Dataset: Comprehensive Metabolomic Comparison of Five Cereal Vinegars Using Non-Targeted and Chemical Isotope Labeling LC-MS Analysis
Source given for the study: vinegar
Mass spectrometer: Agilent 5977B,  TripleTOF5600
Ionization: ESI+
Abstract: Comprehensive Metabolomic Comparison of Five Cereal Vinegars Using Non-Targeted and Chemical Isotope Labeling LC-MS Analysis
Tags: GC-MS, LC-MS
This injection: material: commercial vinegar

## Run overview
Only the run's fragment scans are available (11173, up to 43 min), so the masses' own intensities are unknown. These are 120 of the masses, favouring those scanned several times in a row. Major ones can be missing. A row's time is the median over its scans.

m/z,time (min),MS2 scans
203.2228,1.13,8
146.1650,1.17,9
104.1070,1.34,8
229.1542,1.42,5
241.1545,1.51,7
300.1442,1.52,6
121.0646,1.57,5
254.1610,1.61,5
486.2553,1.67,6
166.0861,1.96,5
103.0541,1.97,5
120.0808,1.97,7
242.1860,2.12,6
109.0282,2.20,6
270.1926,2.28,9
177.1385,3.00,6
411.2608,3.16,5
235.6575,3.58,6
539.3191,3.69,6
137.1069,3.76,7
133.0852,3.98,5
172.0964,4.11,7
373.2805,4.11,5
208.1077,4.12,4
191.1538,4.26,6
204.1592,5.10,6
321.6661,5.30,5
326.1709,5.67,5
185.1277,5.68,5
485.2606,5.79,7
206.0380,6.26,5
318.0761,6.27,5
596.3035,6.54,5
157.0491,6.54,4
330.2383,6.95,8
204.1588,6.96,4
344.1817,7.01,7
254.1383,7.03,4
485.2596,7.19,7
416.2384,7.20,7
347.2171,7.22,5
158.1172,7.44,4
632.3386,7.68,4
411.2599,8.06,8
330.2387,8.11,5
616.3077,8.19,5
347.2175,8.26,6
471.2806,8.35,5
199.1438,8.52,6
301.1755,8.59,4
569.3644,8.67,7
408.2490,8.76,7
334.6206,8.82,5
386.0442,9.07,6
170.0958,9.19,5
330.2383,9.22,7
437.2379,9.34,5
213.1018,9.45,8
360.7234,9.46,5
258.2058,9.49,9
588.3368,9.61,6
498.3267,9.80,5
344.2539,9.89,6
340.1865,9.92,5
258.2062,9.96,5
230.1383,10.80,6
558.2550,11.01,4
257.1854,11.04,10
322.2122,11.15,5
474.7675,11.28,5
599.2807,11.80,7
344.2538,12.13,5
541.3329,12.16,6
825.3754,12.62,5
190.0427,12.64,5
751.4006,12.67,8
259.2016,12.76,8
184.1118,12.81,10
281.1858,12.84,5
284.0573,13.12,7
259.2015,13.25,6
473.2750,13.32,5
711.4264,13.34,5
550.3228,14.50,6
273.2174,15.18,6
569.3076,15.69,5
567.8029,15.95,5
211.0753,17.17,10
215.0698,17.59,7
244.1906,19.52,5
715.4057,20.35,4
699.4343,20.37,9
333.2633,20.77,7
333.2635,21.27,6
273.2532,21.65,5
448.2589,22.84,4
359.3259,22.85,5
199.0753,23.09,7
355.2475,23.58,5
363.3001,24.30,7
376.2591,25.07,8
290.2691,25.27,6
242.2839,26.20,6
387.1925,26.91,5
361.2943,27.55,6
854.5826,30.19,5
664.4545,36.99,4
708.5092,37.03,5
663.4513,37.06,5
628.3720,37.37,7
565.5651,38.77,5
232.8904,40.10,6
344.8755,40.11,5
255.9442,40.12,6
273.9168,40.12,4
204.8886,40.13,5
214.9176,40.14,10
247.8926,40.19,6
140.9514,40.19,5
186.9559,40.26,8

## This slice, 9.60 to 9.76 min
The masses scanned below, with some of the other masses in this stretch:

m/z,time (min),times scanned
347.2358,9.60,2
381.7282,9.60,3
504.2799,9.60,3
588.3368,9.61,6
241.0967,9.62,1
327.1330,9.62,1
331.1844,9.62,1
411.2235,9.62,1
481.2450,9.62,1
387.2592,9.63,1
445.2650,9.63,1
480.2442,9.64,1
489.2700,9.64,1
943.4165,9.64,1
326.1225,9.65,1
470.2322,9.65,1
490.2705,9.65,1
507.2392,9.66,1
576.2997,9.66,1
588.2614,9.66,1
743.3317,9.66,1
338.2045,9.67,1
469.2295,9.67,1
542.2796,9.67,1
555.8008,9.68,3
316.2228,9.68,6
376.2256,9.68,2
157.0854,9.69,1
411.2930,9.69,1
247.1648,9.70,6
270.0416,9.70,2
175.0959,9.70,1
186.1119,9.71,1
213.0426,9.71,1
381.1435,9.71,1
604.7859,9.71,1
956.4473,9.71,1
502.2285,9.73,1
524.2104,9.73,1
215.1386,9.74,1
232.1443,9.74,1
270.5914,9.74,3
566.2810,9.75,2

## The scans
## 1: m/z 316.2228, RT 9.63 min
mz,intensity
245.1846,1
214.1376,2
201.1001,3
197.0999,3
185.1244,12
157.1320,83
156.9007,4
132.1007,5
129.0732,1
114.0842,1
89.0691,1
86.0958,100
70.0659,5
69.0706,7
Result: Likely formula C15H29N3O4 ([M+H]+, ion C15H30N3O4+). Another ion of the same compound would help confirm this.
Annotated peaks:
m/z 69.0706 C5H9+
m/z 70.0659 C4H8N+
m/z 86.0958 C5H12N+

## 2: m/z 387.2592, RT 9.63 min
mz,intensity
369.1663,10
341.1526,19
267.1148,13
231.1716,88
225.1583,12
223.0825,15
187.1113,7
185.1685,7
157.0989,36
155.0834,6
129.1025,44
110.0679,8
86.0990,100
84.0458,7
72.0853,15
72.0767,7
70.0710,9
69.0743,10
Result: Best ion formula, uncertain: C18H35N4O5+.

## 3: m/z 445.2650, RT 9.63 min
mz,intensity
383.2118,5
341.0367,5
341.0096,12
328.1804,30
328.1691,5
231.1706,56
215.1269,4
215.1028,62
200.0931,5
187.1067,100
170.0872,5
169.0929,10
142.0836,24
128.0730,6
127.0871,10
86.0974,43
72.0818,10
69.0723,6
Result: Likely formula C20H36N4O7 ([M+H]+, ion C20H37N4O7+). Likely class: Polypeptides.
Annotated peaks:
m/z 72.0818 C4H10N+
m/z 86.0974 C5H12N+
m/z 127.0871 C6H11N2O+
m/z 187.1067 C8H15N2O3+
m/z 200.0931 C9H14NO4+
m/z 215.1028 C9H15N2O4+
m/z 231.1706 C11H23N2O3+
m/z 328.1804 C19H24N2O3+•

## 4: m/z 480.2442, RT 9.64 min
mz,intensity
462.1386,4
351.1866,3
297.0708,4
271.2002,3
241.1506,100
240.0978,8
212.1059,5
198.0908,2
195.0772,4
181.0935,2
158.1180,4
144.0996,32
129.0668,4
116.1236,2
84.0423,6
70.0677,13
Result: Likely formula C22H33N5O7 ([M+H]+, ion C22H34N5O7+).
Annotated peaks:
m/z 240.0978 C10H14N3O4+
m/z 241.1506 C7H21N4O5+

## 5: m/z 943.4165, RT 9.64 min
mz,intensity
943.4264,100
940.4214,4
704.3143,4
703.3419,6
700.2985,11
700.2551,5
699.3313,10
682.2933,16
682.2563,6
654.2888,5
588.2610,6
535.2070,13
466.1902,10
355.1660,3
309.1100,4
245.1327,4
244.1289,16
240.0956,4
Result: Formula: undetermined. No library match.

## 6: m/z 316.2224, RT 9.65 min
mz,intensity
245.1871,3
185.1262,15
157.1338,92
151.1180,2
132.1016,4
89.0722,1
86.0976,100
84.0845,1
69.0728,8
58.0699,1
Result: Likely formula C15H29N3O4 ([M+H]+, ion C15H30N3O4+).
Ranked candidates for C15H29N3O4 [M+H]+:
Ala-Ile-Ile, CCC(C)C(NC(=O)C(NC(=O)C(C)N)C(C)CC)C(=O)O: 8%
Ala-Ile-Leu, CCC(C)C(NC(=O)C(C)N)C(=O)NC(CC(C)C)C(=O)O: 6%
Ala-Leu-Ile, CCC(C)C(NC(=O)C(CC(C)C)NC(=O)C(C)N)C(=O)O: 5%
Ala-Leu-Leu, CC(C)CC(NC(=O)C(CC(C)C)NC(=O)C(C)N)C(=O)O: 3%
something else: 78%
Annotated peaks:
m/z 86.0976 C5H12N+
m/z 132.1016 C6H14NO2+
m/z 157.1338 C8H17N2O+

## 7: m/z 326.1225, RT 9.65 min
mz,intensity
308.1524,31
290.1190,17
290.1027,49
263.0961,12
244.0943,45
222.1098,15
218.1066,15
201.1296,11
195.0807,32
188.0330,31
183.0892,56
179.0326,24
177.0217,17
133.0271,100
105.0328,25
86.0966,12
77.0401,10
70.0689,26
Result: Best ion formula, uncertain: C15H20NO7+.
Annotated peaks:
m/z 86.0966 C5H12N+
m/z 105.0328 C7H5O+
m/z 183.0892 C9H13NO3+•
m/z 188.0330 C7H8O6+•
m/z 195.0807 C14H11O+
m/z 244.0943 C11H16O6+•
m/z 290.1027 C15H16NO5+ (2 H2O lost)

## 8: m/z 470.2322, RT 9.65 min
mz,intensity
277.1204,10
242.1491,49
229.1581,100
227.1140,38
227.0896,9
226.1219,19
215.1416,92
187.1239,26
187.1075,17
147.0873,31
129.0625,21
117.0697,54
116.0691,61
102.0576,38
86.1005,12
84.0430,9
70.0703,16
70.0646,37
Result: Best ion formula, uncertain: C21H33N4O8+. The selected precursor is its M+1 isotope peak.

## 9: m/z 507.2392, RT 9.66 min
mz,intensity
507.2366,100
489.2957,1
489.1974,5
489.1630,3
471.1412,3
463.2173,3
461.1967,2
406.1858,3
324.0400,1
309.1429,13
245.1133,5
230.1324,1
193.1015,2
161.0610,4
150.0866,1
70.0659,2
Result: Mass differences fit C2H6O to 461.1967. Low-mass fragments fit 70.0659 C4H8N+. Formula: undetermined. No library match.

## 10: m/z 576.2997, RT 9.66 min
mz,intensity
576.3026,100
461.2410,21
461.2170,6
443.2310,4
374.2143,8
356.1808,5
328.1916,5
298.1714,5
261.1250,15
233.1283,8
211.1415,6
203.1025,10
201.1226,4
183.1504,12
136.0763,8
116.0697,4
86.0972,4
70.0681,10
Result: Likely formula C28H41N5O8 ([M+H]+, ion C28H42N5O8+).
Annotated peaks:
m/z 86.0972 C5H12N+
m/z 136.0763 C8H10NO+
m/z 183.1504 C10H19N2O+
m/z 201.1226 C9H17N2O3+
m/z 203.1025 C8H15N2O4+
m/z 211.1415 C6H19N4O4+
m/z 233.1283 C13H17N2O2+
m/z 261.1250 C14H17N2O3+
m/z 298.1714 C9H24N5O6+
m/z 328.1916 C20H26NO3+
m/z 356.1808 C16H26N3O6+
m/z 374.2143 C25H28NO2+
m/z 443.2310 C23H31N4O5+
m/z 461.2410 C23H33N4O6+
m/z 576.3026 C28H42N5O8+ precursor

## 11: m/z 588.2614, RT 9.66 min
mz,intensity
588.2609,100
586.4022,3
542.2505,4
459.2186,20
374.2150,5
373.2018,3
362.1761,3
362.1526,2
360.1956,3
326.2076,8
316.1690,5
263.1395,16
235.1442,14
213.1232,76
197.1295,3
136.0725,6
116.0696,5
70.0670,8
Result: Mass differences fit C5H7NO3 to 459.2186. Low-mass fragments fit 116.0696 C5H10NO2+. Formula: undetermined. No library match.

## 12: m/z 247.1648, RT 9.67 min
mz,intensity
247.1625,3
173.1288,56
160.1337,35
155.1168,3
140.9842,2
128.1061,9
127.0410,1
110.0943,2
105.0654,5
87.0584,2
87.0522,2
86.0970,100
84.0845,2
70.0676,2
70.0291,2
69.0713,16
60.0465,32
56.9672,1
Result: Likely formula C11H22N2O4 ([M+H]+, ion C11H23N2O4+). Likely class: Carboxylic acids and derivatives.
Ranked candidates for C11H22N2O4 [M+H]+:
CCOC(=O)C(NC(=O)C(N)CO)C(C)CC (in silico): 19%
something else: 81%
Annotated peaks:
m/z 86.0970 C5H12N+
m/z 105.0654 C3H9N2O2+
m/z 128.1061 C7H14NO+
m/z 160.1337 C8H18NO2+ (C3H5NO2 lost)
m/z 173.1288 C8H17N2O2+ (C3H6O2 lost)

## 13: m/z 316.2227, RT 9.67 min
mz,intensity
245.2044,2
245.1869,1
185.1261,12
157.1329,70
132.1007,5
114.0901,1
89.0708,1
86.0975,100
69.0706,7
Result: Likely formula C15H29N3O4 ([M+H]+, ion C15H30N3O4+).
Ranked candidates for C15H29N3O4 [M+H]+:
Ala-Ile-Ile, CCC(C)C(NC(=O)C(NC(=O)C(C)N)C(C)CC)C(=O)O: 8%
Ala-Ile-Leu, CCC(C)C(NC(=O)C(C)N)C(=O)NC(CC(C)C)C(=O)O: 6%
Ala-Leu-Ile, CCC(C)C(NC(=O)C(CC(C)C)NC(=O)C(C)N)C(=O)O: 5%
Ala-Leu-Leu, CC(C)CC(NC(=O)C(CC(C)C)NC(=O)C(C)N)C(=O)O: 3%
something else: 78%
Annotated peaks:
m/z 69.0706 C5H9+
m/z 86.0975 C5H12N+
m/z 157.1329 C8H17N2O+

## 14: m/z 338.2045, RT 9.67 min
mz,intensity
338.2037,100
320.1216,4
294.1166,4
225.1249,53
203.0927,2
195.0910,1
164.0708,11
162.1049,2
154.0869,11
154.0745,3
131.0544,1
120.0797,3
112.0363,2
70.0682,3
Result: Likely formula C15H29N3O4 ([M+Na]+, ion C15H29N3NaO4+).
Annotated peaks:
m/z 112.0363 C3H7NNaO2+
m/z 120.0797 C6H11NNa+
m/z 154.0869 C8H12NO2+
m/z 164.0708 C9H10NO2+
m/z 338.2037 C15H29N3NaO4+ precursor

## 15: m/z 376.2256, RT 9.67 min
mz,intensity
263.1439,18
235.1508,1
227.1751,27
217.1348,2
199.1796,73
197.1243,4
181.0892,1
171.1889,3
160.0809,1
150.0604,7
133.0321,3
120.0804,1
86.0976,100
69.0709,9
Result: Tentatively Leu-Ile-Met, CCC(C)C(NC(=O)C(N)CC(C)C)C(=O)NC(CCSC)C(=O)O or a related isomer (C17H33N3O4S, [M+H]+).
Annotated peaks:
m/z 69.0709 C5H9+
m/z 86.0976 C5H12N+
m/z 199.1796 C11H23N2O+
m/z 227.1751 C12H23N2O2+
m/z 263.1439 C11H23N2O3S+

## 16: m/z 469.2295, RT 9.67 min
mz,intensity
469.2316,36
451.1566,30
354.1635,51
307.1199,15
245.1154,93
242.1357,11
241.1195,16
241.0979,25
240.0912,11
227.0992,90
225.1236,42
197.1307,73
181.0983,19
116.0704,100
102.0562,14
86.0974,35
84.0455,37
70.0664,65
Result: Best ion formula, uncertain: C21H33N4O8+.
Annotated peaks:
m/z 70.0664 C4H8N+
m/z 84.0455 C4H6NO+
m/z 86.0974 C5H12N+
m/z 102.0562 C4H8NO2+
m/z 116.0704 C5H10NO2+
m/z 181.0983 C9H13N2O2+
m/z 225.1236 C11H17N2O3+
m/z 227.0992 C5H15N4O6+
m/z 240.0912 C14H12N2O2+•
m/z 241.0979 C14H13N2O2+
m/z 241.1195 C11H17N2O4+
m/z 242.1357 C7H20N3O6+
m/z 245.1154 C13H15N3O2+•
m/z 307.1199 C16H19O6+
m/z 469.2316 C21H33N4O8+ precursor

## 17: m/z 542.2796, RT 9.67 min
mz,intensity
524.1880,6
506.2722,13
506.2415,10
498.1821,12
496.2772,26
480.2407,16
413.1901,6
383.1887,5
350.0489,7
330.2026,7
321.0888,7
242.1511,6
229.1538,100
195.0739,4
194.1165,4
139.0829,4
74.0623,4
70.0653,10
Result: Mass differences fit CH2O2 to 496.2772. Low-mass fragments fit 70.0653 C4H8N+. Formula: undetermined. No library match.

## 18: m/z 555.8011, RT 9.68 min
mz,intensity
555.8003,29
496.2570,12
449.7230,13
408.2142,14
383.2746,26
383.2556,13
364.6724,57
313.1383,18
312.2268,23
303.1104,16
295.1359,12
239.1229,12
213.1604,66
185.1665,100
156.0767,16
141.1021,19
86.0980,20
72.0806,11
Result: Low-mass fragments fit 72.0806 C4H10N+. Formula: undetermined. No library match.

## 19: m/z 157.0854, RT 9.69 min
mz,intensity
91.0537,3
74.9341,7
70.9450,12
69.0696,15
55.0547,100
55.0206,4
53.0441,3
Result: Composition C8H13O3+; not identified further.
Annotated peaks:
m/z 55.0547 C4H7+
m/z 69.0696 C5H9+ (C3H4O3 lost)

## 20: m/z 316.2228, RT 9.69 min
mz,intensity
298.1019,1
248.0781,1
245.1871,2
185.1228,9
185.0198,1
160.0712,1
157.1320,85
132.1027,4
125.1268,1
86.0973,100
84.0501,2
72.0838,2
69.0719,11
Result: Likely formula C15H29N3O4 ([M+H]+, ion C15H30N3O4+). Another ion of the same compound would help confirm this.
Annotated peaks:
m/z 86.0973 C5H12N+
m/z 132.1027 C6H14NO2+

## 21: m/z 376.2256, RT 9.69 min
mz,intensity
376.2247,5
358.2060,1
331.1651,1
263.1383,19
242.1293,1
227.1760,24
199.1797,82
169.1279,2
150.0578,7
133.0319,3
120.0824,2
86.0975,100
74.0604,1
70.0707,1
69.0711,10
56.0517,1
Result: Tentatively Leu-Ile-Met, CCC(C)C(NC(=O)C(N)CC(C)C)C(=O)NC(CCSC)C(=O)O or a related isomer (C17H33N3O4S, [M+H]+).
Annotated peaks:
m/z 69.0711 C5H9+
m/z 86.0975 C5H12N+
m/z 150.0578 C5H12NO2S+
m/z 199.1797 C11H23N2O+
m/z 227.1760 C12H23N2O2+
m/z 376.2247 C17H34N3O4S+ precursor

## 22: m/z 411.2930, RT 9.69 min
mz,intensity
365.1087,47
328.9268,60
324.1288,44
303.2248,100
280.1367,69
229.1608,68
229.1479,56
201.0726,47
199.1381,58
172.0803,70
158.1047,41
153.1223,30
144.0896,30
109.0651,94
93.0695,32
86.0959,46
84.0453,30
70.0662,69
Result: Low-mass fragments fit 93.0695 C7H9+, 86.0959 C5H12N+, 84.0453 C4H6NO+, 70.0662 C4H8N+. Possible markers: 86.0959 (leucine or isoleucine immonium), 84.0453 (glutamate or glutamine fragment), 70.0662 (proline immonium). Formula: undetermined. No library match.

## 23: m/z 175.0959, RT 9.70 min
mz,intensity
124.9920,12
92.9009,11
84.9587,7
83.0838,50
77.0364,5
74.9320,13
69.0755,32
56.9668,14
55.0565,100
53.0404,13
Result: Likely formula C8H14O4 ([M+H]+, ion C8H15O4+). Some main peaks are unassigned, so the spectrum may be mixed.

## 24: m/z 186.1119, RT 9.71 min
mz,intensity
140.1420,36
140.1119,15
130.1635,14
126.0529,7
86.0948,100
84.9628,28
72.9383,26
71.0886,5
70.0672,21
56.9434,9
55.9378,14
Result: Best ion formula, uncertain: C9H16NO3+. Some main peaks are unassigned, so the spectrum may be mixed.

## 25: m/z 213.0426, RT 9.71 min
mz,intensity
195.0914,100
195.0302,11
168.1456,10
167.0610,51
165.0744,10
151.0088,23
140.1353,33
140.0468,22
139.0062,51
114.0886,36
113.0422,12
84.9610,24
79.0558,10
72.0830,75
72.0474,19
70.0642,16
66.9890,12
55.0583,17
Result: Low-mass fragments fit 70.0642 C4H8N+. Possible markers: 70.0642 (proline immonium). Formula: undetermined. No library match.

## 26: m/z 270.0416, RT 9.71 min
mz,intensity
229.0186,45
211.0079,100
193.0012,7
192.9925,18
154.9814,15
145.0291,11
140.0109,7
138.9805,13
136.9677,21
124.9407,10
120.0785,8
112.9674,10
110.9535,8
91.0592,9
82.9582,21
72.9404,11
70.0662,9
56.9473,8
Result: Formula: undetermined. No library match.

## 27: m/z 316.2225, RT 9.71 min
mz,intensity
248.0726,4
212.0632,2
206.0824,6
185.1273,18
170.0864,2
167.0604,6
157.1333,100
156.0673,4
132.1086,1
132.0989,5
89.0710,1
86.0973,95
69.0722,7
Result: Likely formula C15H29N3O4 ([M+H]+, ion C15H30N3O4+).
Ranked candidates for C15H29N3O4 [M+H]+:
Ala-Ile-Ile, CCC(C)C(NC(=O)C(NC(=O)C(C)N)C(C)CC)C(=O)O: 8%
Ala-Ile-Leu, CCC(C)C(NC(=O)C(C)N)C(=O)NC(CC(C)C)C(=O)O: 6%
Ala-Leu-Ile, CCC(C)C(NC(=O)C(CC(C)C)NC(=O)C(C)N)C(=O)O: 5%
Ala-Leu-Leu, CC(C)CC(NC(=O)C(CC(C)C)NC(=O)C(C)N)C(=O)O: 3%
something else: 78%
Annotated peaks:
m/z 86.0973 C5H12N+
m/z 157.1333 C8H17N2O+
m/z 185.1273 C9H17N2O2+

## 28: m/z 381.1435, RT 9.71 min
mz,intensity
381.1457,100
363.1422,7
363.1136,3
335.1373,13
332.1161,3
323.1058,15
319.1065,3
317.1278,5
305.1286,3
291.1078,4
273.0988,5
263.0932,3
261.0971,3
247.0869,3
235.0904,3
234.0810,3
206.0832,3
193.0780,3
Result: Best ion formula, uncertain: C21H21N2O5+.
Annotated peaks:
m/z 206.0832 C14H10N2+•
m/z 247.0869 C16H11N2O+
m/z 263.0932 C14H15O5+
m/z 273.0988 C15H15NO4+•
m/z 305.1286 C19H17N2O2+ (C2H4O3 lost)
m/z 317.1278 C20H17N2O2+ (CH2O2 + H2O lost)
m/z 319.1065 C19H15N2O3+ (C2H6O2 lost)
m/z 332.1161 C20H16N2O3+•
m/z 335.1373 C20H19N2O3+ (CH2O2 lost)
m/z 381.1457 C21H21N2O5+ precursor

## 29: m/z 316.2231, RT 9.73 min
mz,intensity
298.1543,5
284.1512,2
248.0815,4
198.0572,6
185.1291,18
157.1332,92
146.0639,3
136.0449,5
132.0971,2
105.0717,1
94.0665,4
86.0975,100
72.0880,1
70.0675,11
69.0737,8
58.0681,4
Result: Likely formula C15H29N3O4 ([M+H]+, ion C15H30N3O4+). Another ion of the same compound would help confirm this.
Annotated peaks:
m/z 86.0975 C5H12N+
m/z 157.1332 C8H17N2O+
m/z 185.1291 C9H17N2O2+

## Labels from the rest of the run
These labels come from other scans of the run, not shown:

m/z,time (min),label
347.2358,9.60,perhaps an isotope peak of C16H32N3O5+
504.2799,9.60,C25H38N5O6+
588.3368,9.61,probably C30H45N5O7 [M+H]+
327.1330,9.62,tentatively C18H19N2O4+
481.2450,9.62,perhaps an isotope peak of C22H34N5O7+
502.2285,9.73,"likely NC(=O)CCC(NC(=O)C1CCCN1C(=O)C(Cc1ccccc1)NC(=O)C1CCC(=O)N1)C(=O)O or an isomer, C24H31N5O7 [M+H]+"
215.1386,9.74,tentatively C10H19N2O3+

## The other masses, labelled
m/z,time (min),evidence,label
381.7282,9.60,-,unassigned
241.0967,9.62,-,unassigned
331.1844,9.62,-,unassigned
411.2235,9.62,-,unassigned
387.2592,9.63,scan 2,tentatively C18H35N4O5+
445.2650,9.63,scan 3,probably C20H36N4O7 [M+H]+
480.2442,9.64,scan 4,probably C22H33N5O7 [M+H]+
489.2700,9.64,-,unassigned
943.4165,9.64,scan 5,unassigned
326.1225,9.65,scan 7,tentatively C15H20NO7+
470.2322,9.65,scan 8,perhaps an isotope peak of C21H33N4O8+
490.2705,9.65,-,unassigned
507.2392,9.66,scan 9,unassigned
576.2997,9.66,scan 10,probably C28H41N5O8 [M+H]+
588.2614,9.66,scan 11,unassigned
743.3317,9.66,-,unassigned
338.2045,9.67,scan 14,probably C15H29N3O4 [M+Na]+
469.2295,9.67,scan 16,tentatively C21H33N4O8+
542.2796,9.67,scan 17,unassigned
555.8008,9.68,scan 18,unassigned
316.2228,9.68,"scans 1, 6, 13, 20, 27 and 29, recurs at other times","probably C15H29N3O4 [M+H]+ (perhaps background, or a peak's tail)"
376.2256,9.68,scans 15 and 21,"tentatively Leu-Ile-Met or an isomer, C17H33N3O4S [M+H]+"
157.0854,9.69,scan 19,C8H13O3+
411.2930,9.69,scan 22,unassigned
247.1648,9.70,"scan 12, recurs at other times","probably C11H22N2O4 [M+H]+ (perhaps background, or a peak's tail)"
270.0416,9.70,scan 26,unassigned
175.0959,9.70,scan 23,probably C8H14O4 [M+H]+ (the spectrum may be mixed)
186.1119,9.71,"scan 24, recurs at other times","tentatively C9H16NO3+ (the spectrum may be mixed) (perhaps background, or a peak's tail)"
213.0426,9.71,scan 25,unassigned
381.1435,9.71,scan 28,tentatively C21H21N2O5+
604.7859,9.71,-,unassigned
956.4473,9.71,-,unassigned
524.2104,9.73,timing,probably [M+Na]+ of the molecule that gives 502.2285 (C24H31N5O7)
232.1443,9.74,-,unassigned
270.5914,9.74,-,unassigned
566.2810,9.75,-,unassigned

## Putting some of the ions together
- At 9.73 min, 2 masses probably come from one molecule, likely NC(=O)CCC(NC(=O)C1CCCN1C(=O)C(Cc1ccccc1)NC(=O)C1CCC(=O)N1)C(=O)O or an isomer (C24H31N5O7): 502.2285 [M+H]+ and 524.2104 [M+Na]+.